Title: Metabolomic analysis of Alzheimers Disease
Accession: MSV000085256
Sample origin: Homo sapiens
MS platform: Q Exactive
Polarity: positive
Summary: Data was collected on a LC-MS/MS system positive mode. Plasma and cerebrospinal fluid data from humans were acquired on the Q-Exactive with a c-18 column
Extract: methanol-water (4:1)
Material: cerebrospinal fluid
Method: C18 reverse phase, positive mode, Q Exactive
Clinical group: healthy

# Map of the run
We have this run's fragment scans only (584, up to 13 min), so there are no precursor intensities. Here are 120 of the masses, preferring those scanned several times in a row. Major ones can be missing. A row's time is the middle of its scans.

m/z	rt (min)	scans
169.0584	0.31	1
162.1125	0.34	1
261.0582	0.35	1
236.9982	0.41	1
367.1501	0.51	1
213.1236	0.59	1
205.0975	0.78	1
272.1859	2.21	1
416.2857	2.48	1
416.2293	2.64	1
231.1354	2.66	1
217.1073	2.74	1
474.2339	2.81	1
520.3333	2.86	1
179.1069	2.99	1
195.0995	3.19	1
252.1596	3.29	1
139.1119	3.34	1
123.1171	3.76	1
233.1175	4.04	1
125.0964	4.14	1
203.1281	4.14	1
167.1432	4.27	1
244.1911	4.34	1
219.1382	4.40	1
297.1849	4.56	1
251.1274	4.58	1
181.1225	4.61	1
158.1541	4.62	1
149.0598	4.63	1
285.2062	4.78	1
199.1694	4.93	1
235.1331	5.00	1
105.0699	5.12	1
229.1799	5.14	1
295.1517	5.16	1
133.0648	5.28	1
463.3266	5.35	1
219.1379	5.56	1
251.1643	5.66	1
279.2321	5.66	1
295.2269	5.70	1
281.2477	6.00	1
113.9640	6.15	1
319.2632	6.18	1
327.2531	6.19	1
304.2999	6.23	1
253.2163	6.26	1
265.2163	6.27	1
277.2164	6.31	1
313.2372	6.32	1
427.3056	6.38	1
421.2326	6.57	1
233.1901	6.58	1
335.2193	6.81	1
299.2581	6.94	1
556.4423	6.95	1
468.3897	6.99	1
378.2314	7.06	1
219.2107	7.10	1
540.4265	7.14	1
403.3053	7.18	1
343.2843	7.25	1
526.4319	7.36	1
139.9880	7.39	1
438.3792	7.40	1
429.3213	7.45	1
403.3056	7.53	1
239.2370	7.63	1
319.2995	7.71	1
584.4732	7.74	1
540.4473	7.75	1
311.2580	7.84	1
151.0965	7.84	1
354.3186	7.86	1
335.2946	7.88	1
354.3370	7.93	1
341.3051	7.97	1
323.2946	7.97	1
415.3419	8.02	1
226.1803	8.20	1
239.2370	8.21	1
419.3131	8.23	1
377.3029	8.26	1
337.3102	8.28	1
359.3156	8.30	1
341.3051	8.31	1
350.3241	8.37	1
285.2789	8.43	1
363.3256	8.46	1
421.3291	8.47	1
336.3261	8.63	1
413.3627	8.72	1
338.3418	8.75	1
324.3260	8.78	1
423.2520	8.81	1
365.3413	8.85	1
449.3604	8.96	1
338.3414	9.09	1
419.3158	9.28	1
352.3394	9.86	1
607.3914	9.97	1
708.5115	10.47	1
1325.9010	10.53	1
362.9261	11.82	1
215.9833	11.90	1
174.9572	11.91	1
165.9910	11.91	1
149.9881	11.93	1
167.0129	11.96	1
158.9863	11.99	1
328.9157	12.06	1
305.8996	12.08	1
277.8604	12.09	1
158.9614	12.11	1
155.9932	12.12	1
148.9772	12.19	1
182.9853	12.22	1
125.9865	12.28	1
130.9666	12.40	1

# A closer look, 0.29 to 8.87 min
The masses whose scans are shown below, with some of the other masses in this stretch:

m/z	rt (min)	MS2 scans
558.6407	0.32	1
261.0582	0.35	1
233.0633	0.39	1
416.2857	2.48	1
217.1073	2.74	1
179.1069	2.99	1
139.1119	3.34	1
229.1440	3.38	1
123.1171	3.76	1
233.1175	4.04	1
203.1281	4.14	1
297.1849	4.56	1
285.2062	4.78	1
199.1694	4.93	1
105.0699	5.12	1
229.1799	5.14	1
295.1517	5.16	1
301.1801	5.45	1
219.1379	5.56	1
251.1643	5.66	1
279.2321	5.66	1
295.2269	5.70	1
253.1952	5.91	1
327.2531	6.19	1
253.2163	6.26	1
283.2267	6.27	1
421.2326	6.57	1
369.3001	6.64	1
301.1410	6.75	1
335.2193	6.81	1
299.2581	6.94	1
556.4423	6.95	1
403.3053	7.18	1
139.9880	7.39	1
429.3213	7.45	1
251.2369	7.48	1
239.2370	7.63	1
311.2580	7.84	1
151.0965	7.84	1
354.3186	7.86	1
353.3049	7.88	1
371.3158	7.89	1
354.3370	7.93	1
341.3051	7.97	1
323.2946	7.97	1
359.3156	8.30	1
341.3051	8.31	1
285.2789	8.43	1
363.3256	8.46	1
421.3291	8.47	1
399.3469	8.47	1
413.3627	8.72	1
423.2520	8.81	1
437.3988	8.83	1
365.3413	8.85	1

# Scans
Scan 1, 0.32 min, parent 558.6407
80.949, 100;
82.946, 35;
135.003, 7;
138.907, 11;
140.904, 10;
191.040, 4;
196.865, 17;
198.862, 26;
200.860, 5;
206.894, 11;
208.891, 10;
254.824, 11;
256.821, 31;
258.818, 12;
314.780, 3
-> Reads as inorganic or metal-containing ion. Estimated probability 0.80.

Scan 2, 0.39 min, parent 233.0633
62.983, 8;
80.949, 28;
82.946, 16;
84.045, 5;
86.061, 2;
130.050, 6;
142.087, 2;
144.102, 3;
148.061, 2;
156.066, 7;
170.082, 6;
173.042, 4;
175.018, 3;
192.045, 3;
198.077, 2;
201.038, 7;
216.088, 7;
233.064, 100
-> Neutral losses: CH4O to 201.038, C2H4O2 to 173.042. Low-mass fragments fit 130.050 C5H8NO3+, 86.061 C4H8NO+, 84.045 C4H6NO+. Commonly read as 84.045 (glutamate or glutamine fragment), though other structures fit. Formula: undetermined. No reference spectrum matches.

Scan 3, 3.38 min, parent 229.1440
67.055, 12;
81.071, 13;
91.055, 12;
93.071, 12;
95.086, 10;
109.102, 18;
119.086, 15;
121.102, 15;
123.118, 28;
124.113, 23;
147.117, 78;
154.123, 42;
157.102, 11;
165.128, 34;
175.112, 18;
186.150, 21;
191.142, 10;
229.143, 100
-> Likely the lipid FA 12:2;O2 (C12H20O4, [M+H]+). Estimated probability 0.70.
Annotated peaks:
  m/z 67.055 C5H7+
  m/z 81.071 C6H9+
  m/z 91.055 C7H7+
  m/z 93.071 C7H9+
  m/z 95.086 C7H11+
  m/z 109.102 C8H13+
  m/z 119.086 C9H11+
  m/z 121.102 C9H13+
  m/z 147.117 C11H15+
  m/z 157.102 C12H13+
  m/z 165.128 C11H17O+ (loss of CH2O2 + H2O)
  m/z 175.112 C12H15O+ (loss of 3 H2O)
  m/z 229.143 C12H21O4+ precursor

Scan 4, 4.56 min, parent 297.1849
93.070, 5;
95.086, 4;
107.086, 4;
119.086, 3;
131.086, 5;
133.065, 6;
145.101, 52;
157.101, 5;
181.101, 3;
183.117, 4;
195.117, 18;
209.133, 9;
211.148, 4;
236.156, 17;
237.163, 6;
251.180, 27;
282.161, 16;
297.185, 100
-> Composition C20H25O2+; not identified further. Estimated probability 1.00. Likely class: Prenol lipids.
Annotated peaks:
  m/z 93.070 C7H9+
  m/z 95.086 C7H11+
  m/z 107.086 C8H11+
  m/z 119.086 C9H11+
  m/z 131.086 C10H11+
  m/z 133.065 C9H9O+
  m/z 145.101 C11H13+
  m/z 157.101 C12H13+
  m/z 181.101 C14H13+
  m/z 183.117 C14H15+
  m/z 195.117 C15H15+
  m/z 209.133 C16H17+ (loss of C4H8O2)
  m/z 211.148 C16H19+ (loss of C4H6O2)
  m/z 251.180 C19H23+ (loss of CH2O2)
  m/z 297.185 C20H25O2+ precursor

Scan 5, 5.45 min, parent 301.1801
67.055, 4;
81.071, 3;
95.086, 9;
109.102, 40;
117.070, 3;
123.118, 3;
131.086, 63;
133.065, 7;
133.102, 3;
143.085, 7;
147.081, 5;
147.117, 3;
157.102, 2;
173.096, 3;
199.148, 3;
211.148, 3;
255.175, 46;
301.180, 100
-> Likely formula C19H24O3 ([M+H]+, ion C19H25O3+). Estimated probability 0.97. Likely class: Prenol lipids.
Annotated peaks:
  m/z 67.055 C5H7+
  m/z 81.071 C6H9+
  m/z 95.086 C7H11+
  m/z 109.102 C8H13+
  m/z 117.070 C9H9+
  m/z 131.086 C10H11+
  m/z 133.065 C9H9O+
  m/z 133.102 C10H13+
  m/z 143.085 C11H11+
  m/z 147.081 C10H11O+
  m/z 147.117 C11H15+
  m/z 173.096 C12H13O+
  m/z 211.148 C16H19+ (loss of C3H6O3)
  m/z 255.175 C18H23O+ (loss of CH2O2)
  m/z 301.180 C19H25O3+ precursor
Ranked candidates for C19H24O3 [M+H]+:
  0.49 Angustanoic acid G, CC(=O)c1ccc2c(c1)CCC1C(C)(C(=O)O)CCCC21C
  0.51 none of these

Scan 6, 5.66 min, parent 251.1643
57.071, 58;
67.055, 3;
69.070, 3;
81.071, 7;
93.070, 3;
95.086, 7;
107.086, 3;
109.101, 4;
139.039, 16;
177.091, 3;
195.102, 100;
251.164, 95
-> Likely formula C15H22O3 ([M+H]+, ion C15H23O3+). Estimated probability 0.94.
Annotated peaks:
  m/z 57.071 C4H9+
  m/z 81.071 C6H9+
  m/z 95.086 C7H11+
  m/z 109.101 C8H13+
  m/z 139.039 C7H7O3+
  m/z 195.102 C11H15O3+ (loss of C4H8)
  m/z 251.164 C15H23O3+ precursor
Ranked candidates for C15H22O3 [M+H]+:
  0.20 3,5-Di-Tert-Butyl-4-Hydroxybenzoic Acid, CC(C)(C)c1cc(C(=O)O)cc(C(C)(C)C)c1O
  0.80 none of these

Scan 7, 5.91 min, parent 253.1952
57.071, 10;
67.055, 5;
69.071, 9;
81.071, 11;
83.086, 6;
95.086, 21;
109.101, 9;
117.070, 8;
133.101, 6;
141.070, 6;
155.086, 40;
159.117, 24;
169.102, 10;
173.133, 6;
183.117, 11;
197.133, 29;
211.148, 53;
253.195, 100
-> Composition C19H25+; not identified further. Estimated probability 1.00.
Annotated peaks:
  m/z 57.071 C4H9+
  m/z 67.055 C5H7+
  m/z 69.071 C5H9+
  m/z 81.071 C6H9+
  m/z 83.086 C6H11+
  m/z 95.086 C7H11+
  m/z 109.101 C8H13+
  m/z 117.070 C9H9+
  m/z 133.101 C10H13+
  m/z 141.070 C11H9+
  m/z 155.086 C12H11+ (loss of C7H14)
  m/z 159.117 C12H15+ (loss of C7H10)
  m/z 169.102 C13H13+ (loss of C6H12)
  m/z 173.133 C13H17+ (loss of C6H8)
  m/z 197.133 C15H17+ (loss of C4H8)
  m/z 211.148 C16H19+ (loss of C3H6)
  m/z 253.195 C19H25+ precursor

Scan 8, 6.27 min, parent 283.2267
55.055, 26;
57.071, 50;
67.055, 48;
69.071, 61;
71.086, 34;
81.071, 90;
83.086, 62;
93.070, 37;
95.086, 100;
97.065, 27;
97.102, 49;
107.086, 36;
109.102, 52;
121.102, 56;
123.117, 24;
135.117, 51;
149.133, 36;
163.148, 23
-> Composition C17H31O3+; not identified further. Estimated probability 1.00. Likely class: Glycerolipids.
Annotated peaks:
  m/z 55.055 C4H7+
  m/z 57.071 C4H9+
  m/z 67.055 C5H7+
  m/z 69.071 C5H9+
  m/z 71.086 C5H11+
  m/z 81.071 C6H9+
  m/z 83.086 C6H11+
  m/z 93.070 C7H9+
  m/z 95.086 C7H11+
  m/z 97.065 C6H9O+
  m/z 97.102 C7H13+
  m/z 107.086 C8H11+
  m/z 109.102 C8H13+
  m/z 121.102 C9H13+
  m/z 135.117 C10H15+
  m/z 149.133 C11H17+
  m/z 163.148 C12H19+

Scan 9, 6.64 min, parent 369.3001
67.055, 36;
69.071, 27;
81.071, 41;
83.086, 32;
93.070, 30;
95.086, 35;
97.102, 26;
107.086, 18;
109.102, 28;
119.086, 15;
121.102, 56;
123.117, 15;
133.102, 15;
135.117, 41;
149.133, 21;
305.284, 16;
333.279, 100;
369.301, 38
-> Composition C22H41O4+; not identified further. Estimated probability 1.00.
Annotated peaks:
  m/z 67.055 C5H7+
  m/z 69.071 C5H9+
  m/z 81.071 C6H9+
  m/z 83.086 C6H11+
  m/z 93.070 C7H9+
  m/z 95.086 C7H11+
  m/z 97.102 C7H13+
  m/z 107.086 C8H11+
  m/z 109.102 C8H13+
  m/z 119.086 C9H11+
  m/z 121.102 C9H13+
  m/z 133.102 C10H13+
  m/z 135.117 C10H15+
  m/z 149.133 C11H17+
  m/z 333.279 C22H37O2+ (loss of 2 H2O)
  m/z 369.301 C22H41O4+ precursor

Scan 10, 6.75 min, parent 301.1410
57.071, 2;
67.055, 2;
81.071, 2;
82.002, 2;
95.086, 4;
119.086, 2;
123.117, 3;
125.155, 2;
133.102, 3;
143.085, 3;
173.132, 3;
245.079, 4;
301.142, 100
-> Ion formula probably C16H22NaO4+. Estimated probability 0.84.
Annotated peaks:
  m/z 57.071 C4H9+
  m/z 67.055 C5H7+
  m/z 81.071 C6H9+
  m/z 95.086 C7H11+
  m/z 119.086 C9H11+
  m/z 133.102 C10H13+
  m/z 143.085 C11H11+
  m/z 245.079 C12H14NaO4+ (loss of C4H8)
  m/z 301.142 C16H22NaO4+ precursor

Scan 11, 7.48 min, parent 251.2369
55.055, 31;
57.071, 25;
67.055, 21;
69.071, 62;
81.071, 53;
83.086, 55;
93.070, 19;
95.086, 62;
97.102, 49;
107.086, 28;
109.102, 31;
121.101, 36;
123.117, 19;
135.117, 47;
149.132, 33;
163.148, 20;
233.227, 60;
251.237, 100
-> Composition C17H31O+; not identified further. Estimated probability 1.00.
Annotated peaks:
  m/z 55.055 C4H7+
  m/z 57.071 C4H9+
  m/z 67.055 C5H7+
  m/z 69.071 C5H9+
  m/z 81.071 C6H9+
  m/z 83.086 C6H11+
  m/z 93.070 C7H9+
  m/z 95.086 C7H11+
  m/z 97.102 C7H13+
  m/z 107.086 C8H11+
  m/z 109.102 C8H13+
  m/z 121.101 C9H13+
  m/z 135.117 C10H15+
  m/z 149.132 C11H17+
  m/z 163.148 C12H19+ (loss of C5H12O)
  m/z 233.227 C17H29+ (loss of H2O)
  m/z 251.237 C17H31O+ precursor

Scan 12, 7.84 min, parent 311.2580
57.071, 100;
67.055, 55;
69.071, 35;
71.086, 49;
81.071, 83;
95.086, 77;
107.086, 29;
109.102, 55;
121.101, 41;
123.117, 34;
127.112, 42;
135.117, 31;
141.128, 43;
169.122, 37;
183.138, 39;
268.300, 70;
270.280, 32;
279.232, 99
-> Likely the lipid FA 18:2;O methyl ester (C19H34O3, [M+H]+). Estimated probability 0.75.
Annotated peaks:
  m/z 57.071 C4H9+
  m/z 67.055 C5H7+
  m/z 69.071 C5H9+
  m/z 71.086 C5H11+
  m/z 81.071 C6H9+
  m/z 95.086 C7H11+
  m/z 107.086 C8H11+
  m/z 109.102 C8H13+
  m/z 121.101 C9H13+
  m/z 127.112 C8H15O+
  m/z 135.117 C10H15+
  m/z 141.128 C9H17O+
  m/z 169.122 C10H17O2+
  m/z 183.138 C11H19O2+

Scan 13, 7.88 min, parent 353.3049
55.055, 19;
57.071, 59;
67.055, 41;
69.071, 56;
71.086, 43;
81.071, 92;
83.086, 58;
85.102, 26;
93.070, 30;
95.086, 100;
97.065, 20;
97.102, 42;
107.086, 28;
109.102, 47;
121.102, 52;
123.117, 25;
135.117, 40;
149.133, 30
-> Composition C22H41O3+; not identified further. Estimated probability 0.99.
Annotated peaks:
  m/z 55.055 C4H7+
  m/z 57.071 C4H9+
  m/z 67.055 C5H7+
  m/z 69.071 C5H9+
  m/z 71.086 C5H11+
  m/z 81.071 C6H9+
  m/z 83.086 C6H11+
  m/z 85.102 C6H13+
  m/z 93.070 C7H9+
  m/z 95.086 C7H11+
  m/z 97.065 C6H9O+
  m/z 97.102 C7H13+
  m/z 107.086 C8H11+
  m/z 109.102 C8H13+
  m/z 121.102 C9H13+
  m/z 135.117 C10H15+
  m/z 149.133 C11H17+

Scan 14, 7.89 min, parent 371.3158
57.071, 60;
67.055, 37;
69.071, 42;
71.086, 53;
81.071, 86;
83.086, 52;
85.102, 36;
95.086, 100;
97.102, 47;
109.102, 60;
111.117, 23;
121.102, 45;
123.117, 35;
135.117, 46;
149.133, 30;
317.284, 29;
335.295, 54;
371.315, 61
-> Likely Docosanedioate, O=C(O)CCCCCCCCCCCCCCCCCCCCC(=O)O or a close isomer (C22H42O4, [M+H]+). Estimated probability 0.70. Likely class: Fatty Acyls.
Annotated peaks:
  m/z 57.071 C4H9+
  m/z 67.055 C5H7+
  m/z 69.071 C5H9+
  m/z 71.086 C5H11+
  m/z 81.071 C6H9+
  m/z 83.086 C6H11+
  m/z 85.102 C6H13+
  m/z 95.086 C7H11+
  m/z 97.102 C7H13+
  m/z 109.102 C8H13+
  m/z 111.117 C8H15+
  m/z 121.102 C9H13+
  m/z 135.117 C10H15+
  m/z 149.133 C11H17+
  m/z 371.315 C22H43O4+ precursor

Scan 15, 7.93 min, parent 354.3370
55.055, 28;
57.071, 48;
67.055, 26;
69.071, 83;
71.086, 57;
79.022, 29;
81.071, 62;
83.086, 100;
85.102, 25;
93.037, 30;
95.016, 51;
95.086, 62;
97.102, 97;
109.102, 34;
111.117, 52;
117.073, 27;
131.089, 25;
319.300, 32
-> Composition C22H44NO2+; not identified further. Estimated probability 1.00.
Annotated peaks:
  m/z 55.055 C4H7+
  m/z 57.071 C4H9+
  m/z 67.055 C5H7+
  m/z 69.071 C5H9+
  m/z 71.086 C5H11+
  m/z 81.071 C6H9+
  m/z 83.086 C6H11+
  m/z 85.102 C6H13+
  m/z 95.086 C7H11+
  m/z 97.102 C7H13+
  m/z 109.102 C8H13+
  m/z 111.117 C8H15+

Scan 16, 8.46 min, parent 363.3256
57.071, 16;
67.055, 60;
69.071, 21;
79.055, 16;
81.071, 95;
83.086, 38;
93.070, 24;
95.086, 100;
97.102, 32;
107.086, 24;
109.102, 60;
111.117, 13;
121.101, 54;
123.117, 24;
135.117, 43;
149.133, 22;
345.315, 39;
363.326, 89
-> Composition C24H43O2+; not identified further. Estimated probability 1.00. Likely class: Fatty Acyls.
Annotated peaks:
  m/z 57.071 C4H9+
  m/z 67.055 C5H7+
  m/z 69.071 C5H9+
  m/z 79.055 C6H7+
  m/z 81.071 C6H9+
  m/z 83.086 C6H11+
  m/z 93.070 C7H9+
  m/z 95.086 C7H11+
  m/z 97.102 C7H13+
  m/z 107.086 C8H11+
  m/z 109.102 C8H13+
  m/z 111.117 C8H15+
  m/z 121.101 C9H13+
  m/z 135.117 C10H15+
  m/z 149.133 C11H17+
  m/z 363.326 C24H43O2+ precursor

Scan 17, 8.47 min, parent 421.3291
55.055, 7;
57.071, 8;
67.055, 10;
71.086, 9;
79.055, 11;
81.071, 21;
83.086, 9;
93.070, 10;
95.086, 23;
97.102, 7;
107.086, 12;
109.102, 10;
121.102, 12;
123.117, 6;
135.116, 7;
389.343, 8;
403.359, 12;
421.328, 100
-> Likely formula C24H46O4 ([M+Na]+, ion C24H46NaO4+). Estimated probability 0.92. Likely class: Fatty Acyls. Another ion of the same compound would help confirm this.
Annotated peaks:
  m/z 55.055 C4H7+
  m/z 57.071 C4H9+
  m/z 67.055 C5H7+
  m/z 71.086 C5H11+
  m/z 79.055 C6H7+
  m/z 81.071 C6H9+
  m/z 83.086 C6H11+
  m/z 93.070 C7H9+
  m/z 95.086 C7H11+
  m/z 97.102 C7H13+
  m/z 107.086 C8H11+
  m/z 109.102 C8H13+
  m/z 121.102 C9H13+
  m/z 421.328 C24H46NaO4+ precursor

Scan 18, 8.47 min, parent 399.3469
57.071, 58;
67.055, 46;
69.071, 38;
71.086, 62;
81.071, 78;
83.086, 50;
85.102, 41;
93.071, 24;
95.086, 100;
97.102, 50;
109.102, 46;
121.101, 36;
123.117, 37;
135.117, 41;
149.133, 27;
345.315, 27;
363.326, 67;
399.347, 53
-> Comes out with scan 17, and together they fit one molecule, C24H46O4, as [M+Na]+ there and [M+H]+ here. Tentatively Tetracosanedioic acid, O=C(O)CCCCCCCCCCCCCCCCCCCCCCC(=O)O or a related isomer (C24H46O4, [M+H]+). Estimated probability 0.50. Likely class: Fatty Acyls.
Annotated peaks:
  m/z 57.071 C4H9+
  m/z 67.055 C5H7+
  m/z 69.071 C5H9+
  m/z 71.086 C5H11+
  m/z 81.071 C6H9+
  m/z 83.086 C6H11+
  m/z 85.102 C6H13+
  m/z 93.071 C7H9+
  m/z 95.086 C7H11+
  m/z 97.102 C7H13+
  m/z 109.102 C8H13+
  m/z 121.101 C9H13+
  m/z 135.117 C10H15+
  m/z 149.133 C11H17+
  m/z 399.347 C24H47O4+ precursor

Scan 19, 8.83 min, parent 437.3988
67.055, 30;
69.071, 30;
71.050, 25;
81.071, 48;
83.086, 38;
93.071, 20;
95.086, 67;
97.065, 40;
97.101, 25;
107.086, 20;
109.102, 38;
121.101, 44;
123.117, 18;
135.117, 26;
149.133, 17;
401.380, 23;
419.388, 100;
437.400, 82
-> Composition C28H53O3+; not identified further. Estimated probability 0.97. Likely class: Fatty Acyls.
Annotated peaks:
  m/z 67.055 C5H7+
  m/z 69.071 C5H9+
  m/z 71.050 C4H7O+
  m/z 81.071 C6H9+
  m/z 83.086 C6H11+
  m/z 93.071 C7H9+
  m/z 95.086 C7H11+
  m/z 97.065 C6H9O+
  m/z 97.101 C7H13+
  m/z 107.086 C8H11+
  m/z 109.102 C8H13+
  m/z 121.101 C9H13+
  m/z 135.117 C10H15+
  m/z 149.133 C11H17+
  m/z 401.380 C28H49O+ (loss of 2 H2O)
  m/z 437.400 C28H53O3+ precursor

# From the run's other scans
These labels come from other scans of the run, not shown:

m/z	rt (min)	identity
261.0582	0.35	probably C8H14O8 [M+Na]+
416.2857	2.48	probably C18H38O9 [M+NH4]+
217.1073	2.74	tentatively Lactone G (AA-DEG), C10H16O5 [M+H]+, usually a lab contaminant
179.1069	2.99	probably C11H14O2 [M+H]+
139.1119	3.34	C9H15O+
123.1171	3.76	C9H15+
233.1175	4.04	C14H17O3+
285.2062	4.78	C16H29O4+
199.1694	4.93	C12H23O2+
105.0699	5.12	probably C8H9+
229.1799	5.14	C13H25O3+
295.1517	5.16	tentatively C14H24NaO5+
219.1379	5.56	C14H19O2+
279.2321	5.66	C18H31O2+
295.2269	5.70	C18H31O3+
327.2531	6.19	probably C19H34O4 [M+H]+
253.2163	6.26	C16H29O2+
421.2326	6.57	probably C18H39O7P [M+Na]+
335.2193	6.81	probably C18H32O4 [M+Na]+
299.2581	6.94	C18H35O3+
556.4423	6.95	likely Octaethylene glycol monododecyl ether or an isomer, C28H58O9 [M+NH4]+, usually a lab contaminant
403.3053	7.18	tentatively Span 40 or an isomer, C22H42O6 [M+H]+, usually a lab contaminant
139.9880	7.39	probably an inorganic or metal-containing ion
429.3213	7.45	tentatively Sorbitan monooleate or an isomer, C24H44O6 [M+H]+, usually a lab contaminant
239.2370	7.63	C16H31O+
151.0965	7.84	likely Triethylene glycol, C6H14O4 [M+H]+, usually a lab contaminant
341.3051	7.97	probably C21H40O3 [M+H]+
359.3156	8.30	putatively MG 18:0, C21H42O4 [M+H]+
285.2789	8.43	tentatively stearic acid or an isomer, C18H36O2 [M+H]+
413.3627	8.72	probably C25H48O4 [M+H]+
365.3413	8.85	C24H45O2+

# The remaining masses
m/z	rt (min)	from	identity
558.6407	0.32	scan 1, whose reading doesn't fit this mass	unassigned
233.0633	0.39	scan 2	unassigned
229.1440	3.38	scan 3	likely FA 12:2;O2, C12H20O4 [M+H]+
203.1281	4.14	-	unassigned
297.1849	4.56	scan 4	C20H25O2+
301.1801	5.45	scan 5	probably C19H24O3 [M+H]+
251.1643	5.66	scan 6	probably C15H22O3 [M+H]+
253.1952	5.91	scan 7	C19H25+
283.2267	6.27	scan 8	C17H31O3+
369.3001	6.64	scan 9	C22H41O4+
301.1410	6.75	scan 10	tentatively C16H22NaO4+
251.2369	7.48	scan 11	C17H31O+
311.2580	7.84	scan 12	likely FA 18:2;O methyl ester, C19H34O3 [M+H]+
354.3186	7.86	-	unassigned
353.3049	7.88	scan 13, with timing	probably [M+H-H2O]+ of the molecule that gives 371.3158 (likely Docosanedioate or an isomer)
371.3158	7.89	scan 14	likely Docosanedioate or an isomer, C22H42O4 [M+H]+
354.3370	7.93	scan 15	C22H44NO2+
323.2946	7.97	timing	probably [M+H-H2O]+ of the molecule that gives 341.3051 (C21H40O3)
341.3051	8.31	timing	probably [M+H-H2O]+ of the molecule that gives 359.3156 (putatively MG 18:0)
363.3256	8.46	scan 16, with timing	probably [M+H-2H2O]+ of the molecule that gives 399.3469 (tentatively Tetracosanedioic acid or an isomer)
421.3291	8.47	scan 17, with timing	probably [M+Na]+ of the molecule that gives 399.3469 (tentatively Tetracosanedioic acid or an isomer)
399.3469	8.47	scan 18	tentatively Tetracosanedioic acid or an isomer, C24H46O4 [M+H]+
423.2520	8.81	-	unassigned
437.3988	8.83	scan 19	C28H53O3+

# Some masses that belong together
- At 7.89 min, 2 masses probably come from one molecule, likely Docosanedioate or an isomer (C22H42O4): 371.3158 [M+H]+ and 353.3049 [M+H-H2O]+.
- At 7.97 min, 2 masses probably come from one molecule, C21H40O3: 341.3051 [M+H]+ and 323.2946 [M+H-H2O]+.
- At 8.30 min, 2 masses probably come from one molecule, putatively MG 18:0 (C21H42O4): 359.3156 [M+H]+ and 341.3051 [M+H-H2O]+.
- At 8.47 min, 3 masses probably come from one molecule, tentatively Tetracosanedioic acid or an isomer (C24H46O4): 399.3469 [M+H]+, 421.3291 [M+Na]+ and 363.3256 [M+H-2H2O]+.